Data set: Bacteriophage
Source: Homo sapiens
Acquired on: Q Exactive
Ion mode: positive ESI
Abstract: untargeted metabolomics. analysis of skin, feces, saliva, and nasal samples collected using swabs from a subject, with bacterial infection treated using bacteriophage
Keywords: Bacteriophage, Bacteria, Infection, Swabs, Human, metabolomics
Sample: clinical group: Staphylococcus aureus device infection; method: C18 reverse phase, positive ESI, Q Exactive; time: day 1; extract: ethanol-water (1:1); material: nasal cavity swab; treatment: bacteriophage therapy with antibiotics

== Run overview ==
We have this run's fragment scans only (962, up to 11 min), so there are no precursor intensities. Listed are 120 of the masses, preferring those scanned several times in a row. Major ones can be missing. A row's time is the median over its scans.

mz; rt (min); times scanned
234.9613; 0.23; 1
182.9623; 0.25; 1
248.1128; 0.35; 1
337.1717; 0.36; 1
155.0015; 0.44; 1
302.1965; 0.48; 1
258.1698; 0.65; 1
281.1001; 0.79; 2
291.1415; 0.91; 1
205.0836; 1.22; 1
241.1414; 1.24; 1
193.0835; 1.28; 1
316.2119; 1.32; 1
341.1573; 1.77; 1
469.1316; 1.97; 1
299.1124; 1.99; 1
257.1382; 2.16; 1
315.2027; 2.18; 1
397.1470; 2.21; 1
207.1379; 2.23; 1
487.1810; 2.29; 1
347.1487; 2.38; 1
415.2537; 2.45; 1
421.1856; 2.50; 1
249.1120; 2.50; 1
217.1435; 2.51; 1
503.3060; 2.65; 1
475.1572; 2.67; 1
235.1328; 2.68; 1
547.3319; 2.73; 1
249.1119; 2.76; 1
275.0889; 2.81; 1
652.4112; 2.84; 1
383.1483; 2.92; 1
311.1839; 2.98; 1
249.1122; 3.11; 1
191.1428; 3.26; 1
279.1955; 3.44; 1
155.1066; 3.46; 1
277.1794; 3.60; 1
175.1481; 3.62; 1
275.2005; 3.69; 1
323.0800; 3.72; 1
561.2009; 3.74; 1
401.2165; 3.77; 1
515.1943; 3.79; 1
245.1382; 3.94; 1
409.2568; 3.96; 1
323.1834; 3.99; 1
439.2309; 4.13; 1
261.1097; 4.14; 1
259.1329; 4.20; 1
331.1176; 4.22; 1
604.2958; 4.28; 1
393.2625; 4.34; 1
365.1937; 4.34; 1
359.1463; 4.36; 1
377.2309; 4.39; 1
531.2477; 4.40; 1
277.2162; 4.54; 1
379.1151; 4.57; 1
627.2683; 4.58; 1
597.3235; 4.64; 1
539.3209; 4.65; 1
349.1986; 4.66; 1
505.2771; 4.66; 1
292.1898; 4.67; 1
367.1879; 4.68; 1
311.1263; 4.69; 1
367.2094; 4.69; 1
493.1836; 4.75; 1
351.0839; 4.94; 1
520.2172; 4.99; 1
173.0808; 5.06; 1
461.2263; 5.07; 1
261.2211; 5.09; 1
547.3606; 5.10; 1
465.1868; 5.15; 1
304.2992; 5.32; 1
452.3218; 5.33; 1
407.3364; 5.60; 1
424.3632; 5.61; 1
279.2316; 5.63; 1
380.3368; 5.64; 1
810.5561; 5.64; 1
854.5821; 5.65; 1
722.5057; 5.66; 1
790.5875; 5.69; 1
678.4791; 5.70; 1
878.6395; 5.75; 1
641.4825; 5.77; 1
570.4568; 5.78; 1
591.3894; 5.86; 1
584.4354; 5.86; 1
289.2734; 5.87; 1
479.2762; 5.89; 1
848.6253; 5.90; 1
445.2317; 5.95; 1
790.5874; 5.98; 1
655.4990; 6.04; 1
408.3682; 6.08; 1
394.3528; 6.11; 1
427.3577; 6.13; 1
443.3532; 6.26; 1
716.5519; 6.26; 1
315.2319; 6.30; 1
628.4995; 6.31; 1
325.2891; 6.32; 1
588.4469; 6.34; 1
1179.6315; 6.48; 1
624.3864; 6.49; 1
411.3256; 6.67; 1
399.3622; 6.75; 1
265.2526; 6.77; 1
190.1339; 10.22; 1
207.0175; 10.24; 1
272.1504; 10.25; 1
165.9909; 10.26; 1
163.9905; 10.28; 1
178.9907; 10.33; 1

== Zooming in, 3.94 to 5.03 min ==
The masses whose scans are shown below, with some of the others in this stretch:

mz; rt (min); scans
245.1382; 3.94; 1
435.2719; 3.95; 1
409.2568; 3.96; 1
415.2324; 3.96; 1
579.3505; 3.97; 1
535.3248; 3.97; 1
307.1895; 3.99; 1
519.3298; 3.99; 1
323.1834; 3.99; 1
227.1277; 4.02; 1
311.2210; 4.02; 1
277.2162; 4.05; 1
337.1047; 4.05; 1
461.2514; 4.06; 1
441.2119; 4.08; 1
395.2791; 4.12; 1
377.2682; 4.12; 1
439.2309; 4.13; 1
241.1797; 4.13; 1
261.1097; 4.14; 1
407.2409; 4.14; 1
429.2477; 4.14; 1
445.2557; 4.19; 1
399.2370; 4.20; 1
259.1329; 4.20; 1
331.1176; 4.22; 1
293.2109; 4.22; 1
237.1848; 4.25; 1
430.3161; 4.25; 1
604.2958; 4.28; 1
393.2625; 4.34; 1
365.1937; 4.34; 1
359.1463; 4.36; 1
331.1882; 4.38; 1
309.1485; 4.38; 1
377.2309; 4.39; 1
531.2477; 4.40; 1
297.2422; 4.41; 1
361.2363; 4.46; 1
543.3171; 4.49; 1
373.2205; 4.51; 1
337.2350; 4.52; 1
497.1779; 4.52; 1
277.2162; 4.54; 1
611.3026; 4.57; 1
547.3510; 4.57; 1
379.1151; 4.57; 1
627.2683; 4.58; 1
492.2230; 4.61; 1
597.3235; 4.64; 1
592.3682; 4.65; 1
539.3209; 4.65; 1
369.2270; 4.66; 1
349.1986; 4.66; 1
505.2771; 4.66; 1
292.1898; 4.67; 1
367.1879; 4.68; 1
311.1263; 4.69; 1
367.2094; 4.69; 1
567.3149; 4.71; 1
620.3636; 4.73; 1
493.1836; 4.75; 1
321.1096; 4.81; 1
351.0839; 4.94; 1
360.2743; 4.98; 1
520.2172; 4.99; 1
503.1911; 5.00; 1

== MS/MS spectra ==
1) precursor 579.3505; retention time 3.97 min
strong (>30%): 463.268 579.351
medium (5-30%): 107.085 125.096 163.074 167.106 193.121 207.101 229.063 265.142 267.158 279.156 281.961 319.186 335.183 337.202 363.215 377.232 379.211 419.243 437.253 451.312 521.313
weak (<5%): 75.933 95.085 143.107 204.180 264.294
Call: Best ion formula, uncertain: C30H52NaO9+.
Peak formulas, by exact mass: 95.085 C7H11+; 107.085 C8H11+; 125.096 C8H13O+; 143.107 C8H15O2+; 163.074 C8H12NaO2+; 167.106 C10H15O2+; 193.121 C10H18NaO2+; 265.142 C13H22NaO4+; 279.156 C14H24NaO4+; 335.183 C17H28NaO5+; 363.215 C19H32NaO5+; 377.232 C22H33O5+; 379.211 C21H31O6+; 437.253 C24H37O7+; 579.351 C30H52NaO9+ (precursor)

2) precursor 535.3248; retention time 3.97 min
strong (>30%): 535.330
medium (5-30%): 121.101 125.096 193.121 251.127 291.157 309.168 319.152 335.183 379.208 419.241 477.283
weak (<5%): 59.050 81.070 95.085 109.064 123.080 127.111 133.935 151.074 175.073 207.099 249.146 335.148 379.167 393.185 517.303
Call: Low-mass fragments fit 127.111 C8H15O+, 125.096 C8H13O+, 123.080 C8H11O+, 121.101 C9H13+, 109.064 C7H9O+, 95.085 C7H11+, 81.070 C6H9+. No confident formula. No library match.

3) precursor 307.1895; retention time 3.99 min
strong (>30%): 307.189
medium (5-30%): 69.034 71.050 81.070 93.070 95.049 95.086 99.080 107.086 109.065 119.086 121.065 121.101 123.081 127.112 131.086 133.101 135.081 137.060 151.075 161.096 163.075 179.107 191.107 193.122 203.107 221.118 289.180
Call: Best ion formula, uncertain: C18H27O4+.
Peak formulas, by exact mass: 69.034 C4H5O+; 71.050 C4H7O+; 81.070 C6H9+; 93.070 C7H9+; 95.049 C6H7O+; 95.086 C7H11+; 99.080 C6H11O+; 107.086 C8H11+; 109.065 C7H9O+; 119.086 C9H11+; 121.065 C8H9O+; 121.101 C9H13+; 123.081 C8H11O+; 127.112 C8H15O+; 131.086 C10H11+; 133.101 C10H13+; 135.081 C9H11O+; 137.060 C8H9O2+; 151.075 C9H11O2+; 161.096 C11H13O+; 163.075 C10H11O2+; 179.107 C11H15O2+; 191.107 C12H15O2+; 193.122 C12H17O2+; 203.107 C13H15O2+; 221.118 C13H17O3+ (C5H10O lost); 289.180 C18H25O3+ (H2O lost); 307.189 C18H27O4+ (precursor)

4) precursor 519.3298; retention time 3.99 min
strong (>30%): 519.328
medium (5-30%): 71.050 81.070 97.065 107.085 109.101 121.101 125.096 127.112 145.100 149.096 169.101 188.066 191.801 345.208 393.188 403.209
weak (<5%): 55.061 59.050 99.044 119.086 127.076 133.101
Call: Low-mass fragments fit 169.101 C13H13+, 149.096 C10H13O+, 127.112 C8H15O+, 127.076 C7H11O2+, 125.096 C8H13O+, 121.101 C9H13+, 119.086 C9H11+, 109.101 C8H13+, 107.085 C8H11+, 99.044 C5H7O2+, 97.065 C6H9O+, 81.070 C6H9+, 71.050 C4H7O+. No confident formula. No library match.

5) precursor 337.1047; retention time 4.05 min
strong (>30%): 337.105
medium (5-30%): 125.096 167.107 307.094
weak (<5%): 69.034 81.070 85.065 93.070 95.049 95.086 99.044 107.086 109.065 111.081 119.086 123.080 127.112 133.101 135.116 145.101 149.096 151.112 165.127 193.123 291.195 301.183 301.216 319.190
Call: Ion C18H18NaO5+, likely [M+Na]+ of C18H18O5; structure open. This ion alone may not settle the call.
Peak formulas, by exact mass: 69.034 C4H5O+; 81.070 C6H9+; 85.065 C5H9O+; 93.070 C7H9+; 95.049 C6H7O+; 95.086 C7H11+; 99.044 C5H7O2+; 107.086 C8H11+; 109.065 C7H9O+; 111.081 C7H11O+; 119.086 C9H11+; 123.080 C8H11O+; 125.096 C8H13O+; 133.101 C10H13+; 135.116 C10H15+; 145.101 C11H13+; 149.096 C10H13O+; 151.112 C10H15O+; 167.107 C10H15O2+; 307.094 C17H16NaO4+ (CH2O lost); 337.105 C18H18NaO5+ (precursor)

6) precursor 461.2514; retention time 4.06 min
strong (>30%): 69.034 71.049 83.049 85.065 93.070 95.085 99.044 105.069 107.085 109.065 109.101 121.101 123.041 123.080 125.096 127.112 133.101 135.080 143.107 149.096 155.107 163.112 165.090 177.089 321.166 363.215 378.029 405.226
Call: Best ion formula, uncertain: C24H38NaO7+. This ion alone may not settle the call.
Peak formulas, by exact mass: 69.034 C4H5O+; 71.049 C4H7O+; 83.049 C5H7O+; 85.065 C5H9O+; 93.070 C7H9+; 95.085 C7H11+; 99.044 C5H7O2+; 105.069 C8H9+; 107.085 C8H11+; 109.065 C7H9O+; 109.101 C8H13+; 121.101 C9H13+; 123.041 C5H8NaO2+; 123.080 C8H11O+; 125.096 C8H13O+; 127.112 C8H15O+; 133.101 C10H13+; 135.080 C9H11O+; 143.107 C8H15O2+; 149.096 C10H13O+; 155.107 C9H15O2+; 163.112 C11H15O+; 165.090 C10H13O2+; 177.089 C9H14NaO2+; 363.215 C19H32NaO5+ (C5H6O2 lost); 405.226 C21H34NaO6+ (C3H4O lost)

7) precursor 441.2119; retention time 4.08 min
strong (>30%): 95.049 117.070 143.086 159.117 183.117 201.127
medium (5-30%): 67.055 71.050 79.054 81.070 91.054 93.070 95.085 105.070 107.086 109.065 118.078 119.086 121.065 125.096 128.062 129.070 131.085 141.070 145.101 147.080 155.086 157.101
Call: Ion C22H33O9+, likely [M+H]+ of C22H32O9; structure open.
Peak formulas, by exact mass: 67.055 C5H7+; 71.050 C4H7O+; 79.054 C6H7+; 81.070 C6H9+; 91.054 C7H7+; 93.070 C7H9+; 95.049 C6H7O+; 95.085 C7H11+; 105.070 C8H9+; 107.086 C8H11+; 109.065 C7H9O+; 117.070 C9H9+; 118.078 C9H10+•; 119.086 C9H11+; 121.065 C8H9O+; 125.096 C8H13O+; 128.062 C10H8+•; 129.070 C10H9+; 131.085 C10H11+; 141.070 C11H9+; 143.086 C11H11+; 145.101 C11H13+; 147.080 C10H11O+; 155.086 C12H11+; 157.101 C12H13+; 159.117 C12H15+; 183.117 C14H15+; 201.127 C14H17O+

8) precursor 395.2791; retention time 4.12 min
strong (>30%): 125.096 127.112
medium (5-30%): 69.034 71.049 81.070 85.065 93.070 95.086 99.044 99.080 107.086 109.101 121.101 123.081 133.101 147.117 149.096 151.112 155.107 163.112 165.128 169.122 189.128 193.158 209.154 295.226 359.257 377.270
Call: Ion formula C23H39O5+; adduct and structure open.
Peak formulas, by exact mass: 69.034 C4H5O+; 71.049 C4H7O+; 81.070 C6H9+; 85.065 C5H9O+; 93.070 C7H9+; 95.086 C7H11+; 99.044 C5H7O2+; 99.080 C6H11O+; 107.086 C8H11+; 109.101 C8H13+; 121.101 C9H13+; 123.081 C8H11O+; 125.096 C8H13O+; 127.112 C8H15O+; 133.101 C10H13+; 147.117 C11H15+; 149.096 C10H13O+; 151.112 C10H15O+; 155.107 C9H15O2+; 163.112 C11H15O+; 165.128 C11H17O+; 169.122 C10H17O2+; 189.128 C13H17O+; 193.158 C13H21O+; 209.154 C13H21O2+; 295.226 C18H31O3+; 377.270 C23H37O4+ (H2O lost)

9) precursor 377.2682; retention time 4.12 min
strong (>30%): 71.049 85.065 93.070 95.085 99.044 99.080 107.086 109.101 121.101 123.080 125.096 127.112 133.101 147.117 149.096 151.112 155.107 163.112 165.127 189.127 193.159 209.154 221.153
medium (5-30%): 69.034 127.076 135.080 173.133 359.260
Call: Precursor ion composition C23H37O4+; no structure assigned.
Peak formulas, by exact mass: 69.034 C4H5O+; 71.049 C4H7O+; 85.065 C5H9O+; 93.070 C7H9+; 95.085 C7H11+; 99.044 C5H7O2+; 99.080 C6H11O+; 107.086 C8H11+; 109.101 C8H13+; 121.101 C9H13+; 123.080 C8H11O+; 125.096 C8H13O+; 127.076 C7H11O2+; 127.112 C8H15O+; 133.101 C10H13+; 135.080 C9H11O+; 147.117 C11H15+; 149.096 C10H13O+; 151.112 C10H15O+; 155.107 C9H15O2+; 163.112 C11H15O+; 165.127 C11H17O+; 173.133 C13H17+; 189.127 C13H17O+; 193.159 C13H21O+; 209.154 C13H21O2+; 221.153 C14H21O2+

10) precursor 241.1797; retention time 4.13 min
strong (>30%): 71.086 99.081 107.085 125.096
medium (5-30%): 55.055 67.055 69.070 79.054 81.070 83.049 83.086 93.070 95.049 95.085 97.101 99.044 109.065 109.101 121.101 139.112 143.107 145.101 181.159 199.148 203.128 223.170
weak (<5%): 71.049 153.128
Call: Ion C14H25O3+, likely [M+H]+ of C14H24O3; structure open.
Peak formulas, by exact mass: 55.055 C4H7+; 67.055 C5H7+; 69.070 C5H9+; 71.049 C4H7O+; 71.086 C5H11+; 79.054 C6H7+; 81.070 C6H9+; 83.049 C5H7O+; 83.086 C6H11+; 93.070 C7H9+; 95.049 C6H7O+; 95.085 C7H11+; 97.101 C7H13+; 99.044 C5H7O2+; 99.081 C6H11O+; 107.085 C8H11+; 109.065 C7H9O+; 109.101 C8H13+; 121.101 C9H13+; 125.096 C8H13O+; 139.112 C9H15O+; 143.107 C8H15O2+ (C6H10O lost); 145.101 C11H13+; 153.128 C10H17O+ (C4H8O2 lost); 181.159 C12H21O+ (C2H4O2 lost); 223.170 C14H23O2+ (H2O lost)

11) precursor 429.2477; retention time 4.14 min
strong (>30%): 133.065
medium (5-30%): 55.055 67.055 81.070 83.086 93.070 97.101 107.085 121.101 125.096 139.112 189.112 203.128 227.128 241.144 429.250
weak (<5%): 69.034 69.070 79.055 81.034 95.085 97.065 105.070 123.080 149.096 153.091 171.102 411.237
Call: Ion formula C22H37O8+; adduct and structure open.
Peak formulas, by exact mass: 55.055 C4H7+; 67.055 C5H7+; 69.034 C4H5O+; 69.070 C5H9+; 79.055 C6H7+; 81.034 C5H5O+; 81.070 C6H9+; 83.086 C6H11+; 93.070 C7H9+; 95.085 C7H11+; 97.101 C7H13+; 107.085 C8H11+; 121.101 C9H13+; 125.096 C8H13O+; 133.065 C9H9O+; 139.112 C9H15O+; 149.096 C10H13O+; 189.112 C9H17O4+; 203.128 C10H19O4+; 227.128 C12H19O4+; 241.144 C13H21O4+; 411.237 C22H35O7+ (H2O lost); 429.250 C22H37O8+ (precursor)

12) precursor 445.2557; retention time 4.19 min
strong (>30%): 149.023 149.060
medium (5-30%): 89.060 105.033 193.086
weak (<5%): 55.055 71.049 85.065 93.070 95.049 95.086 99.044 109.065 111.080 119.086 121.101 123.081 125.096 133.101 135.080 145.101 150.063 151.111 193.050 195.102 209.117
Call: Formula candidates: C19H42O9P+, score 0.58. If right, neutral C19H41O9P, [M+H]+. If C19H42O9P+: fragments: 193.086 C11H13O3+, 149.060 C9H9O2+, 149.023 C8H5O3+, 105.033 C7H5O+, 89.060 C4H9O2+. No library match.

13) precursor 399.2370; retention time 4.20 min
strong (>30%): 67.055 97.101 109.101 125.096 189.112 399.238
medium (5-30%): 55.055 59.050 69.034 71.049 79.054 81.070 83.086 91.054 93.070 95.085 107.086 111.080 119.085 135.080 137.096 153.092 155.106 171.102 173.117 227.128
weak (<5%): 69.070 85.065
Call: Ion C21H35O7+, likely [M+H]+ of C21H34O7; structure open.
Peak formulas, by exact mass: 55.055 C4H7+; 59.050 C3H7O+; 67.055 C5H7+; 69.034 C4H5O+; 69.070 C5H9+; 71.049 C4H7O+; 79.054 C6H7+; 81.070 C6H9+; 83.086 C6H11+; 85.065 C5H9O+; 91.054 C7H7+; 93.070 C7H9+; 95.085 C7H11+; 97.101 C7H13+; 107.086 C8H11+; 109.101 C8H13+; 111.080 C7H11O+; 119.085 C9H11+; 125.096 C8H13O+; 135.080 C9H11O+; 137.096 C9H13O+; 153.092 C9H13O2+; 155.106 C9H15O2+; 171.102 C9H15O3+; 173.117 C9H17O3+; 189.112 C9H17O4+; 227.128 C12H19O4+; 399.238 C21H35O7+ (precursor)

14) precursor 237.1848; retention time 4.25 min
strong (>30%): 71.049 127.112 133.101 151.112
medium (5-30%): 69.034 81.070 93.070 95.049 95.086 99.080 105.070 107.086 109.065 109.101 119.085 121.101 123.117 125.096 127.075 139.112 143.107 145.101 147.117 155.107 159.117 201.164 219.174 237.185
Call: Ion formula C15H25O2+; adduct and structure open.
Peak formulas, by exact mass: 69.034 C4H5O+; 71.049 C4H7O+; 81.070 C6H9+; 93.070 C7H9+; 95.049 C6H7O+; 95.086 C7H11+; 99.080 C6H11O+; 105.070 C8H9+; 107.086 C8H11+; 109.065 C7H9O+; 109.101 C8H13+; 119.085 C9H11+; 121.101 C9H13+; 123.117 C9H15+; 125.096 C8H13O+; 127.075 C7H11O2+; 127.112 C8H15O+; 133.101 C10H13+; 139.112 C9H15O+ (C6H10O lost); 143.107 C8H15O2+ (C7H10 lost); 147.117 C11H15+ (C4H10O2 lost); 151.112 C10H15O+ (C5H10O lost); 155.107 C9H15O2+ (C6H10 lost); 159.117 C12H15+; 201.164 C15H21+ (2 H2O lost); 219.174 C15H23O+ (H2O lost); 237.185 C15H25O2+ (precursor)

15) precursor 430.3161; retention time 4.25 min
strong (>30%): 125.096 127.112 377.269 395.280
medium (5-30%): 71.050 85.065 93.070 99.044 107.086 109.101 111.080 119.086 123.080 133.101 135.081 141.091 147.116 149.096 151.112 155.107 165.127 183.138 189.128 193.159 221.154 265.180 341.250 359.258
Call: Ion C23H44NO6+, likely [M+NH4]+ of C23H40O6; structure open.
Peak formulas, by exact mass: 71.050 C4H7O+; 85.065 C5H9O+; 93.070 C7H9+; 99.044 C5H7O2+; 107.086 C8H11+; 109.101 C8H13+; 111.080 C7H11O+; 119.086 C9H11+; 123.080 C8H11O+; 125.096 C8H13O+; 127.112 C8H15O+; 133.101 C10H13+; 135.081 C9H11O+; 141.091 C8H13O2+; 147.116 C11H15+; 149.096 C10H13O+; 151.112 C10H15O+; 155.107 C9H15O2+; 165.127 C11H17O+; 183.138 C11H19O2+; 189.128 C13H17O+; 193.159 C13H21O+; 221.154 C14H21O2+; 359.258 C23H35O3+; 377.269 C23H37O4+ (2 H2O + NH3 lost); 395.280 C23H39O5+ (H2O + NH3 lost)

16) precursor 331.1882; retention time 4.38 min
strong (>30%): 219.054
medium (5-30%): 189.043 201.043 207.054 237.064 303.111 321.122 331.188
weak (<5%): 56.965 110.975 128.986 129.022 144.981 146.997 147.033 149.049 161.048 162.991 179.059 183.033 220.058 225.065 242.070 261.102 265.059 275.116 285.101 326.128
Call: Ion formula C18H28NaO4+; adduct and structure open. This ion alone may not settle the call. Much of the strong signal is not assigned to this ion.

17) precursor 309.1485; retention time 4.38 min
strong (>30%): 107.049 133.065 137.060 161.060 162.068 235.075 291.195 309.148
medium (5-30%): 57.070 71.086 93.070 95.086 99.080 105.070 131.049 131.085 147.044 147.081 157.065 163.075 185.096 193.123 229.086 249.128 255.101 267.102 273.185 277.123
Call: Ion formula C20H21O3+; adduct and structure open.
Peak formulas, by exact mass: 57.070 C4H9+; 71.086 C5H11+; 93.070 C7H9+; 95.086 C7H11+; 99.080 C6H11O+; 105.070 C8H9+; 107.049 C7H7O+; 131.049 C9H7O+; 131.085 C10H11+; 133.065 C9H9O+; 137.060 C8H9O2+; 147.044 C9H7O2+; 147.081 C10H11O+; 157.065 C11H9O+; 161.060 C10H9O2+; 162.068 C10H10O2+•; 163.075 C10H11O2+; 185.096 C13H13O+; 193.123 C12H17O2+; 229.086 C14H13O3+ (C6H8 lost); 235.075 C16H11O2+ (C4H10O lost); 249.128 C18H17O+ (C2H4O2 lost); 255.101 C16H15O3+ (C4H6 lost); 267.102 C17H15O3+ (C3H6 lost); 277.123 C19H17O2+ (CH4O lost); 309.148 C20H21O3+ (precursor)

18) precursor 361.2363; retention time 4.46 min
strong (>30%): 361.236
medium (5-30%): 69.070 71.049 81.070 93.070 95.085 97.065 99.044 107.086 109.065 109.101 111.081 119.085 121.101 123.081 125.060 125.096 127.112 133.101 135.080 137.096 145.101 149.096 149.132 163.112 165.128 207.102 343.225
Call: Ion formula C22H33O4+; adduct and structure open.
Peak formulas, by exact mass: 69.070 C5H9+; 71.049 C4H7O+; 81.070 C6H9+; 93.070 C7H9+; 95.085 C7H11+; 97.065 C6H9O+; 99.044 C5H7O2+; 107.086 C8H11+; 109.065 C7H9O+; 109.101 C8H13+; 111.081 C7H11O+; 119.085 C9H11+; 121.101 C9H13+; 123.081 C8H11O+; 125.060 C7H9O2+; 125.096 C8H13O+; 127.112 C8H15O+; 133.101 C10H13+; 135.080 C9H11O+; 137.096 C9H13O+; 145.101 C11H13+; 149.096 C10H13O+; 149.132 C11H17+; 163.112 C11H15O+; 165.128 C11H17O+; 207.102 C12H15O3+; 361.236 C22H33O4+ (precursor)

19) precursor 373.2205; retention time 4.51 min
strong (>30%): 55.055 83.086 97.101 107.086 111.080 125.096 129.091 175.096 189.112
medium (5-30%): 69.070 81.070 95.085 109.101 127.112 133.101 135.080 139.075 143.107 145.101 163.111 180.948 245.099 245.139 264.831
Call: Best ion formula, uncertain: C19H33O7+.
Peak formulas, by exact mass: 55.055 C4H7+; 69.070 C5H9+; 81.070 C6H9+; 83.086 C6H11+; 95.085 C7H11+; 97.101 C7H13+; 107.086 C8H11+; 109.101 C8H13+; 111.080 C7H11O+; 125.096 C8H13O+; 127.112 C8H15O+; 129.091 C7H13O2+; 133.101 C10H13+; 135.080 C9H11O+; 139.075 C8H11O2+; 143.107 C8H15O2+; 145.101 C11H13+; 163.111 C11H15O+; 175.096 C8H15O4+; 189.112 C9H17O4+; 245.139 C12H21O5+

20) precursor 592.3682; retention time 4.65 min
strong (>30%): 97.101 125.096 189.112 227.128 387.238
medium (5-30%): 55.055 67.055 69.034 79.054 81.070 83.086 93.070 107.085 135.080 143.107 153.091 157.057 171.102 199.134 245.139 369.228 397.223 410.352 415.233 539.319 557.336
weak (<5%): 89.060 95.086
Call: Ion C29H54NO11+, likely [M+NH4]+ of C29H50O11; structure open.
Peak formulas, by exact mass: 55.055 C4H7+; 67.055 C5H7+; 69.034 C4H5O+; 79.054 C6H7+; 81.070 C6H9+; 83.086 C6H11+; 89.060 C4H9O2+; 93.070 C7H9+; 95.086 C7H11+; 97.101 C7H13+; 107.085 C8H11+; 125.096 C8H13O+; 135.080 C9H11O+; 143.107 C8H15O2+; 153.091 C9H13O2+; 171.102 C9H15O3+; 189.112 C9H17O4+; 199.134 C11H19O3+; 227.128 C12H19O4+; 245.139 C12H21O5+; 369.228 C20H33O6+; 387.238 C20H35O7+; 415.233 C21H35O8+

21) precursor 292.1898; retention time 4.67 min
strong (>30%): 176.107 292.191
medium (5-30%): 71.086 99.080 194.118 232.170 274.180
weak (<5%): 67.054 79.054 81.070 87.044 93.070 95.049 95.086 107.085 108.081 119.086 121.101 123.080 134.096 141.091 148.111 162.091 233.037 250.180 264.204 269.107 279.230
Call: Best ion formula, uncertain: C17H26NO3+.
Peak formulas, by exact mass: 71.086 C5H11+; 99.080 C6H11O+; 176.107 C11H14NO+; 194.118 C11H16NO2+ (C6H10O lost); 232.170 C15H22NO+ (C2H4O2 lost); 250.180 C15H24NO2+ (C2H2O lost); 274.180 C17H24NO2+ (H2O lost); 292.191 C17H26NO3+ (precursor)

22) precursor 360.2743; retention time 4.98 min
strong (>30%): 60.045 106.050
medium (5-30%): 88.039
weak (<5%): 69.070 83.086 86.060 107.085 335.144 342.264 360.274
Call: Ion C19H38NO5+, likely [M+H]+ of C19H37NO5; structure open. Class: Carboxylic acids and derivatives.
Peak formulas, by exact mass: 60.045 C2H6NO+; 88.039 C3H6NO2+; 106.050 C3H8NO3+; 342.264 C19H36NO4+ (H2O lost); 360.274 C19H38NO5+ (precursor)
Ranked candidates for C19H37NO5 [M+H]+: O=C(CCCCCCCCCCCCCCCO)NC(CO)C(=O)O (in silico), p=0.10; 3-hydroxyhexadecanoyl serine, CCCCCCCCCCCCCC(O)CC(=O)NC(CO)C(=O)O (in silico), p=0.04; other, p=0.86

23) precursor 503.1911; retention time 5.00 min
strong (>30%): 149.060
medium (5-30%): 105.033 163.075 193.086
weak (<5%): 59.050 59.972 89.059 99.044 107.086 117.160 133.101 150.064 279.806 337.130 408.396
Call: Best ion formula, uncertain: C26H31O10+.
Peak formulas, by exact mass: 105.033 C7H5O+; 149.060 C9H9O2+; 163.075 C10H11O2+; 193.086 C11H13O3+

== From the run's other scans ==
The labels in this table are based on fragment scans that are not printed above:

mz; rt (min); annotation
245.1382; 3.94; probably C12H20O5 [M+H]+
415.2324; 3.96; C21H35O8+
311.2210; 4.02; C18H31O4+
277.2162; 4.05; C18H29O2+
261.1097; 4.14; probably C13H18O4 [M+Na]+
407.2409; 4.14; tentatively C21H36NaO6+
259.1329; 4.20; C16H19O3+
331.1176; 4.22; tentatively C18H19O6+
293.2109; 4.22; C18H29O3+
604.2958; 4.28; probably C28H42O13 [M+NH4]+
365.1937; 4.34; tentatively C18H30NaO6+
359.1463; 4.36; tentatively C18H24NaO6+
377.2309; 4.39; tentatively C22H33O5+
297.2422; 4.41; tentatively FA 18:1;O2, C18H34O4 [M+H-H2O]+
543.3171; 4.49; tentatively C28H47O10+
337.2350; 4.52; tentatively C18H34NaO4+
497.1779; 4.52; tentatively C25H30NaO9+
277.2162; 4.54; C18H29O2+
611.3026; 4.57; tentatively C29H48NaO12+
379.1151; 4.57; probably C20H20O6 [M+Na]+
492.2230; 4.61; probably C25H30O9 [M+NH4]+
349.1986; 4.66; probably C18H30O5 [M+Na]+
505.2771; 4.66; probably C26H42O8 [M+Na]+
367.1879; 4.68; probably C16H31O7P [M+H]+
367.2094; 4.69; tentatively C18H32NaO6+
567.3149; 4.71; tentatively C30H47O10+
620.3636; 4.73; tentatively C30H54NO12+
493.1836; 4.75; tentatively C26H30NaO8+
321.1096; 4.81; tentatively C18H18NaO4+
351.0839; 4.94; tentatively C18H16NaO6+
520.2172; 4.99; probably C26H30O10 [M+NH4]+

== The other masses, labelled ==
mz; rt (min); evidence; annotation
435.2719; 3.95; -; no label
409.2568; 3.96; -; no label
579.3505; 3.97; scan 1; tentatively C30H52NaO9+
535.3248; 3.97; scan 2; no label
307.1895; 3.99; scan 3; tentatively C18H27O4+
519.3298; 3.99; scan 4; no label
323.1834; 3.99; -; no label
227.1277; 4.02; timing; probably [M+H-H2O]+ of the molecule that gives 245.1382 (C12H20O5)
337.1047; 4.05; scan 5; probably C18H18O5 [M+Na]+
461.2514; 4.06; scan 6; tentatively C24H38NaO7+
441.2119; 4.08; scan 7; probably C22H32O9 [M+H]+
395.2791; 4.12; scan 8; C23H39O5+
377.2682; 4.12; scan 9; C23H37O4+
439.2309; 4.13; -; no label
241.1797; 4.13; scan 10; probably C14H24O3 [M+H]+
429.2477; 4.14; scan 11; C22H37O8+
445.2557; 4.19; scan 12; no label
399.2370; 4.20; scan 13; probably C21H34O7 [M+H]+
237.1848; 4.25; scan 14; C15H25O2+
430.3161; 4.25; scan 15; probably C23H40O6 [M+NH4]+
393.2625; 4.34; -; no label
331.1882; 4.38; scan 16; probably C18H28NaO4+ (the spectrum may be mixed)
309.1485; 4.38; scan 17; C20H21O3+
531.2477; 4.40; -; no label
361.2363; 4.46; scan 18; C22H33O4+
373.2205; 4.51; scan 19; tentatively C19H33O7+
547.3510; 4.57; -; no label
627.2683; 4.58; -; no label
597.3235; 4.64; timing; probably [M+Na]+ of the molecule that gives 592.3682 (C29H50O11)
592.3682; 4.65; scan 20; probably C29H50O11 [M+NH4]+
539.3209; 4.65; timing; probably [M+H-2H2O]+ of the molecule that gives 592.3682 (C29H50O11)
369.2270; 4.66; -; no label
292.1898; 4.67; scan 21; tentatively C17H26NO3+
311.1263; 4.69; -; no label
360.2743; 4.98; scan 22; probably C19H37NO5 [M+H]+
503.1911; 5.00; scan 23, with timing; probably [M+H]+ of the molecule that gives 520.2172 (C26H30O10)

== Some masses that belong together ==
- At 3.94 min, 2 masses probably come from one molecule, C12H20O5: 245.1382 [M+H]+ and 227.1277 [M+H-H2O]+.
- At 4.65 min, 3 masses probably come from one molecule, C29H50O11: 592.3682 [M+NH4]+, 597.3235 [M+Na]+ and 539.3209 [M+H-2H2O]+.
- At 4.99 min, 2 masses probably come from one molecule, C26H30O10: 520.2172 [M+NH4]+ and 503.1911 [M+H]+.